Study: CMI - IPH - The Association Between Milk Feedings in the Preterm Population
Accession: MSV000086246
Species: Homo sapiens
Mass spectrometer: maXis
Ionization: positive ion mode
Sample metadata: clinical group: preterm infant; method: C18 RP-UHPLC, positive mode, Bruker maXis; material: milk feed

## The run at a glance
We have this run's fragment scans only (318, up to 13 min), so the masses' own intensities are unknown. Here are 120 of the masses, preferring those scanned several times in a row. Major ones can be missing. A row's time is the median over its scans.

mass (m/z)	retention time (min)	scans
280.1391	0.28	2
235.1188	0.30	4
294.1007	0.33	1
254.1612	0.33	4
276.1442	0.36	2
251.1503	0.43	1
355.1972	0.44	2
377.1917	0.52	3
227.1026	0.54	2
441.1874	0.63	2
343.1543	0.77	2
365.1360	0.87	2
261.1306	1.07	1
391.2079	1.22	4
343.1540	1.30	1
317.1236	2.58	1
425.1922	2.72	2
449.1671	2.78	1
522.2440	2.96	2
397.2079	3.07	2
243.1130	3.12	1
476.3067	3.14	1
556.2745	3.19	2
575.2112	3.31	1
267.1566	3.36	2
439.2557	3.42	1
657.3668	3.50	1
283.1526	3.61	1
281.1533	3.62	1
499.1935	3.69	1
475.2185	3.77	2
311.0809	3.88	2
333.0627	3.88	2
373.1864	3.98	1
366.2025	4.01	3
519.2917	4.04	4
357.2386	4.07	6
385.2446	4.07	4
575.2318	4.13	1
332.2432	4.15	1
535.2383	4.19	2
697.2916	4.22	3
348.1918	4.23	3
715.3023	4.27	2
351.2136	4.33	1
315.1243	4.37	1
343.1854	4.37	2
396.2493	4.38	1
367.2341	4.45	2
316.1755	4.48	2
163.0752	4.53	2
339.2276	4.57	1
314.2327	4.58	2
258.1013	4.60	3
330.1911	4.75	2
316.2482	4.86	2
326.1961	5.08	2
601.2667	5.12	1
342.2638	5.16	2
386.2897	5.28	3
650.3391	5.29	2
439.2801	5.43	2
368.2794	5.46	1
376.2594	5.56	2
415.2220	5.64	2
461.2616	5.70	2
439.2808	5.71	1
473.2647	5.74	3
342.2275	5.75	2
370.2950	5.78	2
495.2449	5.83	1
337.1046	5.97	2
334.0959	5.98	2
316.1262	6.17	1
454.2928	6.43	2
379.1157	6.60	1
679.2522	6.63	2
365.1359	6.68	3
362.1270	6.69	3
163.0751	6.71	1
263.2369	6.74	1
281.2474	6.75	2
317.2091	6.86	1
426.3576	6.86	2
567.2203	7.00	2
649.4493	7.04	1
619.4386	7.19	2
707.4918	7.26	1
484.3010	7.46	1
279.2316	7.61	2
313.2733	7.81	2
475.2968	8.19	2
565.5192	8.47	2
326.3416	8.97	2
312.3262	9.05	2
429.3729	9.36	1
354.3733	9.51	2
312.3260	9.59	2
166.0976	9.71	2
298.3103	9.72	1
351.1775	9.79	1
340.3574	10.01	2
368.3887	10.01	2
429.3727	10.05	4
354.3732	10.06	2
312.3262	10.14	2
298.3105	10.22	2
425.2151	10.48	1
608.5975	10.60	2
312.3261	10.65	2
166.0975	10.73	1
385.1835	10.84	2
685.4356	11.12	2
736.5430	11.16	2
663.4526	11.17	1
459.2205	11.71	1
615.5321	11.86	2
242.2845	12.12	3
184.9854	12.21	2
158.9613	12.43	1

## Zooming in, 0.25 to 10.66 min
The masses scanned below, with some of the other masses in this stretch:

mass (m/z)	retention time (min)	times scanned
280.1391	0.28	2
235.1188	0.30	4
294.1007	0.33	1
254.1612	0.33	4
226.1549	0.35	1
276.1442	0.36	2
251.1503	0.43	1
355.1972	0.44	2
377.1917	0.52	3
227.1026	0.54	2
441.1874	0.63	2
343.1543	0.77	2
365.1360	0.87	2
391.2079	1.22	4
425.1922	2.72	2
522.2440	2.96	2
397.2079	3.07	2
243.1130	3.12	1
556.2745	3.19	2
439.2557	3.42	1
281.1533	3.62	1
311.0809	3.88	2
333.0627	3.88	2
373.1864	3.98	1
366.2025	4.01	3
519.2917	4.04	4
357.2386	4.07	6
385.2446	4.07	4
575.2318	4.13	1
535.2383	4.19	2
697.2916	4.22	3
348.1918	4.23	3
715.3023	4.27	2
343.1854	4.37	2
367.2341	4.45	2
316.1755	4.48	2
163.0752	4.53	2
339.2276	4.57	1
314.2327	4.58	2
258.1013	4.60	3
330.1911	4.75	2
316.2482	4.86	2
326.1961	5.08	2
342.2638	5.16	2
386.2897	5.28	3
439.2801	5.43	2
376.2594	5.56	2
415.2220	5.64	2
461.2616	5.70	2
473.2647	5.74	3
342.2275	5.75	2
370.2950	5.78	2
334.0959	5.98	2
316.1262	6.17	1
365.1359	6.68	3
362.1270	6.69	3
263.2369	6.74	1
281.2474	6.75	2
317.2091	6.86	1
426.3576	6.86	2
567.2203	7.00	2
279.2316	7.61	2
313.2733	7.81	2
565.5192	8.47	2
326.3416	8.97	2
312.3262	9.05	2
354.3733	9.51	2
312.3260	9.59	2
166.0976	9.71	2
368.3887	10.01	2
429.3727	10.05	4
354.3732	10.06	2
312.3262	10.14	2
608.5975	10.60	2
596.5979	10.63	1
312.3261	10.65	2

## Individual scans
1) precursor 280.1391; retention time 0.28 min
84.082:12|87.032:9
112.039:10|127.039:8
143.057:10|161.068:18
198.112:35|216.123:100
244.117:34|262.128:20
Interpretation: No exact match. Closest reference: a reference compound, CC(C)(C)C(N)C(=O)OCC(=O)C(O)C(O)C(O)CO ([M+H]+ 294.1547), shifted by -14.0157 (-CH2). Formula C11H21NO7, [M+H]+. The scaffold is a hypothesis.
Peaks: 262.128: C11H20NO6+ | 244.117: C11H18NO5+ | 216.123: C10H18NO4+ | 198.112: C10H16NO3+ | 84.082: C5H10N+

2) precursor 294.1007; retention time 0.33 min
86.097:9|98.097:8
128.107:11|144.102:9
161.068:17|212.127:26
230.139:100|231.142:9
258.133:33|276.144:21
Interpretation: Composition C11H20NO6S+; not identified further. Another ion of the same compound would help confirm this. Confidence 0.96.
Peaks: 230.139: C11H20NO4+ | 212.127: C11H18NO3+ | 144.102: C7H14NO2+ | 128.107: C7H14NO+ | 98.097: C6H12N+ | 86.097: C5H12N+

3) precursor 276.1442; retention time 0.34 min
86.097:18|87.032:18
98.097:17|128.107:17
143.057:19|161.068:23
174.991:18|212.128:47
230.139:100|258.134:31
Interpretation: Composition C12H22NO6+; not identified further. Confidence 1.00.
Peaks: 258.134: C12H20NO5+ | 230.139: C11H20NO4+ | 212.128: C11H18NO3+ | 128.107: C7H14NO+ | 98.097: C6H12N+ | 86.097: C5H12N+

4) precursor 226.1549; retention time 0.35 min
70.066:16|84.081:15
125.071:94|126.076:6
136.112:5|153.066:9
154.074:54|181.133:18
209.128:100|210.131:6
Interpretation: C11H20N3O2+; most likely C11H19N3O2 as [M+H]+. No structure assigned. Confidence 0.82.
Peaks: 209.128: C11H17N2O2+ | 181.133: C10H17N2O+ | 154.074: C7H10N2O2+• | 153.066: C7H9N2O2+ | 136.112: C9H14N+ | 125.071: C6H9N2O+ | 84.081: C5H10N+ | 70.066: C4H8N+

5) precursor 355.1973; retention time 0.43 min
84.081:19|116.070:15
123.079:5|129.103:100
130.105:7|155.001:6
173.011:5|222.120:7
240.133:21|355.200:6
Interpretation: C16H27N4O5+; most likely C16H26N4O5 as [M+H]+. No structure assigned. Confidence 0.96.
Peaks: 355.200: C16H27N4O5+ precursor | 129.103: C6H13N2O+ | 116.070: C5H10NO2+ | 84.081: C5H10N+
Ranked candidates for C16H26N4O5 [M+H]+: NCCCCC(NC(=O)C1CCC(=O)N1)C(=O)N1CCCC1C(=O)O (in silico), p=0.21 | other, p=0.79

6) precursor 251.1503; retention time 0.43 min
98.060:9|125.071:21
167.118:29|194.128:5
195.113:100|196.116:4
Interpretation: C12H19N4O2+; most likely C12H18N4O2 as [M+H]+. No structure assigned. A better scan would help confirm this. Confidence 0.80.
Peaks: 195.113: C10H15N2O2+ | 194.128: C10H16N3O+ | 167.118: C9H15N2O+ | 125.071: C6H9N2O+ | 98.060: C5H8NO+
Ranked candidates for C12H18N4O2 [M+H]+: Cyclo(histidyl-leucyl), CC(C)CC1NC(=O)C(Cc2cnc[nH]2)NC1=O, p=0.30 | other, p=0.70

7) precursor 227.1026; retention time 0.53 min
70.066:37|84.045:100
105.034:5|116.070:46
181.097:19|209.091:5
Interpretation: [M+H]+ of PyroGlu-Pro (C10H14N2O4); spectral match. C1CC(C(=O)O)N(C(=O)C2CCC(=O)N2)C1.
Peaks: 209.091: C10H13N2O3+ | 181.097: C9H13N2O2+ | 116.070: C5H10NO2+ | 84.045: C4H6NO+ (piece *C1CCC(=O)N1)

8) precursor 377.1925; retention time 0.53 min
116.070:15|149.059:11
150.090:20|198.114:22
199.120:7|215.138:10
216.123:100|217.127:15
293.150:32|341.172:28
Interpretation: C16H29N2O8+; most likely C16H28N2O8 as [M+H]+. No structure assigned. Confidence 0.98. Class: Carboxylic acids and derivatives.
Peaks: 293.150: C15H21N2O4+ | 216.123: C10H18NO4+ | 215.138: C10H19N2O3+ | 149.059: C9H9O2+ | 116.070: C5H10NO2+
Ranked candidates for C16H28N2O8 [M+H]+: CC(C)C(NCC(=O)C(O)C(O)C(O)CO)C(=O)N1CCCC1C(=O)O (in silico), p=0.14 | other, p=0.86

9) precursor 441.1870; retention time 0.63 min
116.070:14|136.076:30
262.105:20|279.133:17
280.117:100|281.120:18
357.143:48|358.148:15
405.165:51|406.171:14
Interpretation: C20H29N2O9+; most likely C20H28N2O9 as [M+H]+. No structure assigned. Confidence 0.95.
Peaks: 405.165: C20H25N2O7+ | 357.143: C19H21N2O5+ | 280.117: C14H18NO5+ | 136.076: C8H10NO+ | 116.070: C5H10NO2+
Ranked candidates for C20H28N2O9 [M+H]+: O=C(CNC(Cc1ccc(O)cc1)C(=O)N1CCCC1C(=O)O)C(O)C(O)C(O)CO (in silico), p=0.07 | O=C(O)C1CCCN1C(=O)C(Cc1ccc(O)cc1)NCC1(O)OC(CO)C(O)C1O (in silico), p=0.06 | other, p=0.87

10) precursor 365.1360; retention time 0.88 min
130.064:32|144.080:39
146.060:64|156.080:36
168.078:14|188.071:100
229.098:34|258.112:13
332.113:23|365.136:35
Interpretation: Composition C20H22NaO5+; not identified further. Another ion of the same compound would help confirm this. Some main peaks are unassigned, so the spectrum may be mixed.

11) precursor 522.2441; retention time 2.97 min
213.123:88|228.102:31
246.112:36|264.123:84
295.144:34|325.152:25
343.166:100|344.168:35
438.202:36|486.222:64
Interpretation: C25H36N3O9+; most likely C25H35N3O9 as [M+H]+. No structure assigned. Confidence 0.93. Class: Carboxylic acids and derivatives.
Peaks: 486.222: C25H32N3O7+ | 438.202: C24H28N3O5+ | 343.166: C19H23N2O4+ | 325.152: C16H23NO6+• | 295.144: C18H19N2O2+ | 264.123: C14H18NO4+ | 246.112: C14H16NO3+ | 228.102: C14H14NO2+ | 213.123: C10H17N2O3+
Ranked candidates for C25H35N3O9 [M+H]+: O=C(CNC(Cc1ccccc1)C(=O)N1CCCC1C(=O)N1CCCC1C(=O)O)C(O)C(O)C(O)CO (in silico), p=0.14 | O=C(O)C1CCCN1C(=O)C1CCCN1C(=O)C(Cc1ccccc1)NCC1(O)OC(CO)C(O)C1O (in silico), p=0.04 | other, p=0.82

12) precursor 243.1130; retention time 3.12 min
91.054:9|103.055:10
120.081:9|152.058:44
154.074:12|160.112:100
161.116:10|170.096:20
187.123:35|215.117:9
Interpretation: Composition C14H15N2O2+; not identified further. Confidence 0.97.
Peaks: 215.117: C13H15N2O+ | 187.123: C12H15N2+ | 170.096: C12H12N+ | 160.112: C11H14N+ | 154.074: C7H10N2O2+• | 152.058: C7H8N2O2+• | 120.081: C8H10N+ | 103.055: C8H7+ | 91.054: C7H7+

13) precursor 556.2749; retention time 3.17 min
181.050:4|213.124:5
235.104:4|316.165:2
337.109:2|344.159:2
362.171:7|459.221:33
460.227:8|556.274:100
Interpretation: C26H39N5NaO7+; most likely C26H39N5O7 as [M+Na]+. No structure assigned. Confidence 0.96.
Peaks: 556.274: C26H39N5NaO7+ precursor | 459.221: C21H32N4NaO6+ | 316.165: C17H22N3O3+ | 235.104: C7H15N4O5+ | 181.050: C9H9O4+
Ranked candidates for C26H39N5O7 [M+Na]+: CCC(C)C(NC(=O)C1CCCN1C(=O)C1CCC(=O)N1)C(=O)N1CCCC1C(=O)N1CCCC1C(=O)O (in silico), p=0.09 | CC(C)CC(NC(=O)C1CCCN1C(=O)C1CCC(=O)N1)C(=O)N1CCCC1C(=O)N1CCCC1C(=O)O (in silico), p=0.04 | other, p=0.87

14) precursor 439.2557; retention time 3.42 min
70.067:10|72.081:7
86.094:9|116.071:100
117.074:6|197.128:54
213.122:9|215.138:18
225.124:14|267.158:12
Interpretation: C21H35N4O6+; most likely C21H34N4O6 as [M+H]+. No structure assigned. Confidence 0.89.
Peaks: 267.158: C15H23O4+ | 225.124: C11H17N2O3+ | 215.138: C10H19N2O3+ | 213.122: C10H17N2O3+ | 197.128: C10H17N2O2+ | 116.071: C5H10NO2+ | 72.081: C4H10N+
Ranked candidates for C21H34N4O6 [M+H]+: CCC(C)C(NC(=O)C1CCC(=O)N1)C(=O)NC(C(=O)N1CCCC1C(=O)O)C(C)C (in silico), p=0.08 | CC(C)CC(NC(=O)C1CCC(=O)N1)C(=O)NC(C(=O)N1CCCC1C(=O)O)C(C)C (in silico), p=0.03 | other, p=0.89

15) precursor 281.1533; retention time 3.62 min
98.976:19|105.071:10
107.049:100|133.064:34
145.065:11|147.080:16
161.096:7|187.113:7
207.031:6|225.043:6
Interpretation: Composition C19H21O2+; not identified further. Confidence 0.99.
Peaks: 161.096: C11H13O+ | 147.080: C10H11O+ | 145.065: C10H9O+ | 133.064: C9H9O+ | 107.049: C7H7O+
Ranked candidates: 4-[7-(4-hydroxyphenyl)hepta-1,6-dienyl]phenol, Oc1ccc(C=CCCCC=Cc2ccc(O)cc2)cc1 as [M+H]+, p=0.07 | 1,7-bis(4-hydroxyphenyl)-(6E)-6-hepten-3-ol, Oc1ccc(C=CCCC(O)CCc2ccc(O)cc2)cc1 as [M+H-H2O]+, p=0.05 | other, p=0.88

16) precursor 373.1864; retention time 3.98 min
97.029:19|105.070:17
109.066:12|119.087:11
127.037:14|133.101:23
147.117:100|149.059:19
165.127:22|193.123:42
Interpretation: Composition C18H29O8+; not identified further. Confidence 0.97.
Peaks: 193.123: C12H17O2+ | 165.127: C11H17O+ | 149.059: C9H9O2+ | 147.117: C11H15+ | 133.101: C10H13+ | 105.070: C8H9+ | 97.029: C5H5O2+

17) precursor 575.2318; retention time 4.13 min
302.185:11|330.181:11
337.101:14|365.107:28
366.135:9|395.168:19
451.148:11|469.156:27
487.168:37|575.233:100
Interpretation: Composition C24H40NaO14+; not identified further. A better scan would help confirm this.

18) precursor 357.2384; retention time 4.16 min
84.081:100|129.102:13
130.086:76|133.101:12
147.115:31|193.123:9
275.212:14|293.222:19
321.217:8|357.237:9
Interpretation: C18H33N2O5+; most likely C18H32N2O5 as [M+H]+. No structure assigned. Confidence 0.97. Class: Carboxylic acids and derivatives.
Peaks: 357.237: C18H33N2O5+ precursor | 321.217: C18H29N2O3+ | 293.222: C17H29N2O2+ | 275.212: C17H27N2O+ | 193.123: C12H17O2+ | 133.101: C10H13+ | 130.086: C6H12NO2+ | 129.102: C6H13N2O+ | 84.081: C5H10N+

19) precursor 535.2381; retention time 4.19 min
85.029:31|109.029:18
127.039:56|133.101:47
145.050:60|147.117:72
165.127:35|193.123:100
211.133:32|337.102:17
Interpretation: Composition C24H39O13+; not identified further. Confidence 0.99.
Peaks: 211.133: C12H19O3+ | 193.123: C12H17O2+ | 165.127: C11H17O+ | 147.117: C11H15+ | 145.050: C6H9O4+ | 133.101: C10H13+ | 127.039: C6H7O3+ | 109.029: C6H5O2+

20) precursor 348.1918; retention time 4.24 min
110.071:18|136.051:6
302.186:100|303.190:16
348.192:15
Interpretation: Best ion formula, uncertain: C18H26N3O4+. Confidence 0.72.
Peaks: 348.192: C18H26N3O4+ precursor | 302.186: C17H24N3O2+ | 136.051: C6H6N3O+ | 110.071: C5H8N3+

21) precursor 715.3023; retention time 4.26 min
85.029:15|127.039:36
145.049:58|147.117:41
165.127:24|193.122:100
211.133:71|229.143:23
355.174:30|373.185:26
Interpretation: Best ion formula, uncertain: C30H51O19+. Confidence 0.69.
Peaks: 373.185: C18H29O8+ | 355.174: C18H27O7+ | 229.143: C12H21O4+ | 211.133: C12H19O3+ | 193.122: C12H17O2+ | 165.127: C11H17O+ | 147.117: C11H15+ | 145.049: C6H9O4+ | 127.039: C6H7O3+ | 85.029: C4H5O2+

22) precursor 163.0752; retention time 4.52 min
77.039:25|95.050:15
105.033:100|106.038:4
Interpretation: Composition C10H11O2+; not identified further. A better scan would help confirm this. Confidence 0.97.
Peaks: 105.033: C7H5O+ | 77.039: C6H5+

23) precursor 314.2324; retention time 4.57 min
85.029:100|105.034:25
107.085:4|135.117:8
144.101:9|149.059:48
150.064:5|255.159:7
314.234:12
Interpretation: acylcarnitine; CAR 10:1; C17H31NO4; [M+H]+.
Peaks: 314.234: C17H32NO4+ precursor | 255.159: C14H23O4+ | 149.059: C9H9O2+ | 144.101: C7H14NO2+ | 135.117: C10H15+ | 107.085: C8H11+ | 105.034: C7H5O+ | 85.029: C4H5O2+

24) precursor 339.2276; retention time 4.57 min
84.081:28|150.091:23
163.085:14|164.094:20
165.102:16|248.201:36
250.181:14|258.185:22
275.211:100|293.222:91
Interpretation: C18H31N2O4+; most likely C18H30N2O4 as [M+H]+. No structure assigned. Confidence 0.75.
Peaks: 293.222: C17H29N2O2+ | 275.211: C17H27N2O+ | 258.185: C17H24NO+ | 250.181: C15H24NO2+ | 248.201: C16H26NO+ | 165.102: C9H13N2O+ | 164.094: C9H12N2O+• | 150.091: C9H12NO+ | 84.081: C5H10N+

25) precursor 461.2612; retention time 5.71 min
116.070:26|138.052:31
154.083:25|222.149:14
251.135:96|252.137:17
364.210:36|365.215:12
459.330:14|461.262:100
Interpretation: C23H38N2NaO6+; most likely C23H38N2O6 as [M+Na]+. No structure assigned.

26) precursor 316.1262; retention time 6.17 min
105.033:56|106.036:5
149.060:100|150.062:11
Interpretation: Tentatively Diethylene glycol dibenzoate, O=C(OCCOCCOC(=O)c1ccccc1)c1ccccc1 (C18H18O5, [M+H]+). The selected precursor is its M+1 isotope peak. Confidence 0.56.

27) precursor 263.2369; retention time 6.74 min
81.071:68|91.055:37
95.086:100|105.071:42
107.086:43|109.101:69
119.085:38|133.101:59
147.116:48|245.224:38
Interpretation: Composition C18H31O+; not identified further. Confidence 1.00. Class: Fatty Acyls.
Peaks: 147.116: C11H15+ | 133.101: C10H13+ | 119.085: C9H11+ | 109.101: C8H13+ | 107.086: C8H11+ | 95.086: C7H11+ | 91.055: C7H7+ | 81.071: C6H9+

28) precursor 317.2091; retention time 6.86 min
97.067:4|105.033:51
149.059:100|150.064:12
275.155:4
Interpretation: Tentative formulas, best first: C18H30NaO3+, score 0.12. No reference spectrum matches.

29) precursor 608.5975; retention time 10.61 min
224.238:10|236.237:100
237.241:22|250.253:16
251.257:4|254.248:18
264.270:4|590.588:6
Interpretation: A weak lead: Cer 39:1;O2, C39H77NO3, [M+H]+. Confidence 0.66.
Peaks: 590.588: C39H76NO2+ | 254.248: C16H32NO+ | 250.253: C17H32N+ | 236.237: C16H30N+ | 224.238: C15H30N+

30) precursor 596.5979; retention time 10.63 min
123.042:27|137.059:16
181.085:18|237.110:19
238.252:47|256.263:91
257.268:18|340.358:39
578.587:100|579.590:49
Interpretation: C38H78NO3+; most likely C38H77NO3 as [M+H]+. No structure assigned.

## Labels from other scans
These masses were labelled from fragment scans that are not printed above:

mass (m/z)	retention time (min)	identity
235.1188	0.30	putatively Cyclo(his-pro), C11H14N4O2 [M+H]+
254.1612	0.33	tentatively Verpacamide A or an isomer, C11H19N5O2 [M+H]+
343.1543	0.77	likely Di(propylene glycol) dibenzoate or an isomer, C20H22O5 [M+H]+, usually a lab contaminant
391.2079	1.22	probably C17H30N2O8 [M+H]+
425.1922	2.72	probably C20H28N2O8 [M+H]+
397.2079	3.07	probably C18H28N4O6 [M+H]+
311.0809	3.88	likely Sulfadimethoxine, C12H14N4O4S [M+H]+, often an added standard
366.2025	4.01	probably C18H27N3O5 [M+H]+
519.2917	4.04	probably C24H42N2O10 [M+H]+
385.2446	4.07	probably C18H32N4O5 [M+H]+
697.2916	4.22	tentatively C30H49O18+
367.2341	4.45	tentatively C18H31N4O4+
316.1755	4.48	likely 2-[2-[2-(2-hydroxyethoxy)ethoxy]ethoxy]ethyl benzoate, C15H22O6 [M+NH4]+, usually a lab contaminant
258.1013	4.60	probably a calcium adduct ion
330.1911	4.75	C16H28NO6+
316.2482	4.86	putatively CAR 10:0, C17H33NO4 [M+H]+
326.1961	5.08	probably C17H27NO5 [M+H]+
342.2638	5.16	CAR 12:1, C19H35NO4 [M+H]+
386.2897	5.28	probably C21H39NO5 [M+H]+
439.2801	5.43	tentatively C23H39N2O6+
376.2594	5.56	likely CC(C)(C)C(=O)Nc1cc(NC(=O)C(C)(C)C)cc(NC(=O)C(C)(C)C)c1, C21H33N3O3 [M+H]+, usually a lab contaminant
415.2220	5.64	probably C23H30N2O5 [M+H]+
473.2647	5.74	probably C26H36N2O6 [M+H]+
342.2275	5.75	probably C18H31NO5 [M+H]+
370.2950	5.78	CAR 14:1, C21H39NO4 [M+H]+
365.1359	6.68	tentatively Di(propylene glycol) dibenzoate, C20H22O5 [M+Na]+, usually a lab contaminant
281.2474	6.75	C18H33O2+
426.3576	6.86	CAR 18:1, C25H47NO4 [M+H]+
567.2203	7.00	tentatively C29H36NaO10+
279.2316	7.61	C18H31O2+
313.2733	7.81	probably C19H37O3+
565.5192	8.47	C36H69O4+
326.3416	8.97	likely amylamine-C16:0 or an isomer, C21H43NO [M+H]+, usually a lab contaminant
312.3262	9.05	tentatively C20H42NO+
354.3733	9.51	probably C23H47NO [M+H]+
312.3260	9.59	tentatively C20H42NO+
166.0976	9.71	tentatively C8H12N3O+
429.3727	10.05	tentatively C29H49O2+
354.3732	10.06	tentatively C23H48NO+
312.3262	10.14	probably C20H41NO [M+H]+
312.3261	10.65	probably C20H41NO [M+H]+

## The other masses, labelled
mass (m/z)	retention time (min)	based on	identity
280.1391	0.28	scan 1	probably C11H21NO7 [M+H]+
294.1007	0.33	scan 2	probably C11H20NO6S+
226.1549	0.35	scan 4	probably C11H19N3O2 [M+H]+
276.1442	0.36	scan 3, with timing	C12H22NO6+, though it may just be [M+Na]+ of the molecule that gives 254.1612 (tentatively Verpacamide A or an isomer)
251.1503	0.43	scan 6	probably C12H18N4O2 [M+H]+
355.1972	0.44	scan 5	probably C16H26N4O5 [M+H]+
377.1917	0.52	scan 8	probably C16H28N2O8 [M+H]+
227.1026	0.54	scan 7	putatively PyroGlu-Pro, C10H14N2O4 [M+H]+
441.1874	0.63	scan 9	probably C20H28N2O9 [M+H]+
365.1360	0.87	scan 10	probably C20H22NaO5+ (the spectrum may be mixed)
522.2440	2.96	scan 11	probably C25H35N3O9 [M+H]+
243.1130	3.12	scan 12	C14H15N2O2+
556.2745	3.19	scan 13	probably C26H39N5O7 [M+Na]+
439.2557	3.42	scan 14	probably C21H34N4O6 [M+H]+
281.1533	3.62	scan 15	C19H21O2+
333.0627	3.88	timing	probably [M+Na]+ of the molecule that gives 311.0809 (likely Sulfadimethoxine), often an added standard
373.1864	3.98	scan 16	C18H29O8+
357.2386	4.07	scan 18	probably C18H32N2O5 [M+H]+
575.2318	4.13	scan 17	probably C24H40NaO14+
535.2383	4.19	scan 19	C24H39O13+
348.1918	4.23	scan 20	tentatively C18H26N3O4+
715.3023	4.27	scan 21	tentatively C30H51O19+
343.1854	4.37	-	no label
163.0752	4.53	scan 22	probably C10H11O2+
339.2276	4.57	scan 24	probably C18H30N2O4 [M+H]+
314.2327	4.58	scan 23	CAR 10:1, C17H31NO4 [M+H]+
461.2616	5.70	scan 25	probably C23H38N2O6 [M+Na]+
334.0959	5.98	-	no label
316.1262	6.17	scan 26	perhaps an isotope peak of C18H19O5+
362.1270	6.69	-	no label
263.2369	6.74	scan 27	C18H31O+
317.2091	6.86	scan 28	no label
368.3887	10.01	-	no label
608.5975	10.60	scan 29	tentatively Cer 39:1;O2, C39H77NO3 [M+H]+
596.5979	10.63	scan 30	probably C38H77NO3 [M+H]+

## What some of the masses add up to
- At 3.88 min, 2 masses probably come from one molecule, likely Sulfadimethoxine (C12H14N4O4S), often an added standard: 311.0809 [M+H]+ and 333.0627 [M+Na]+.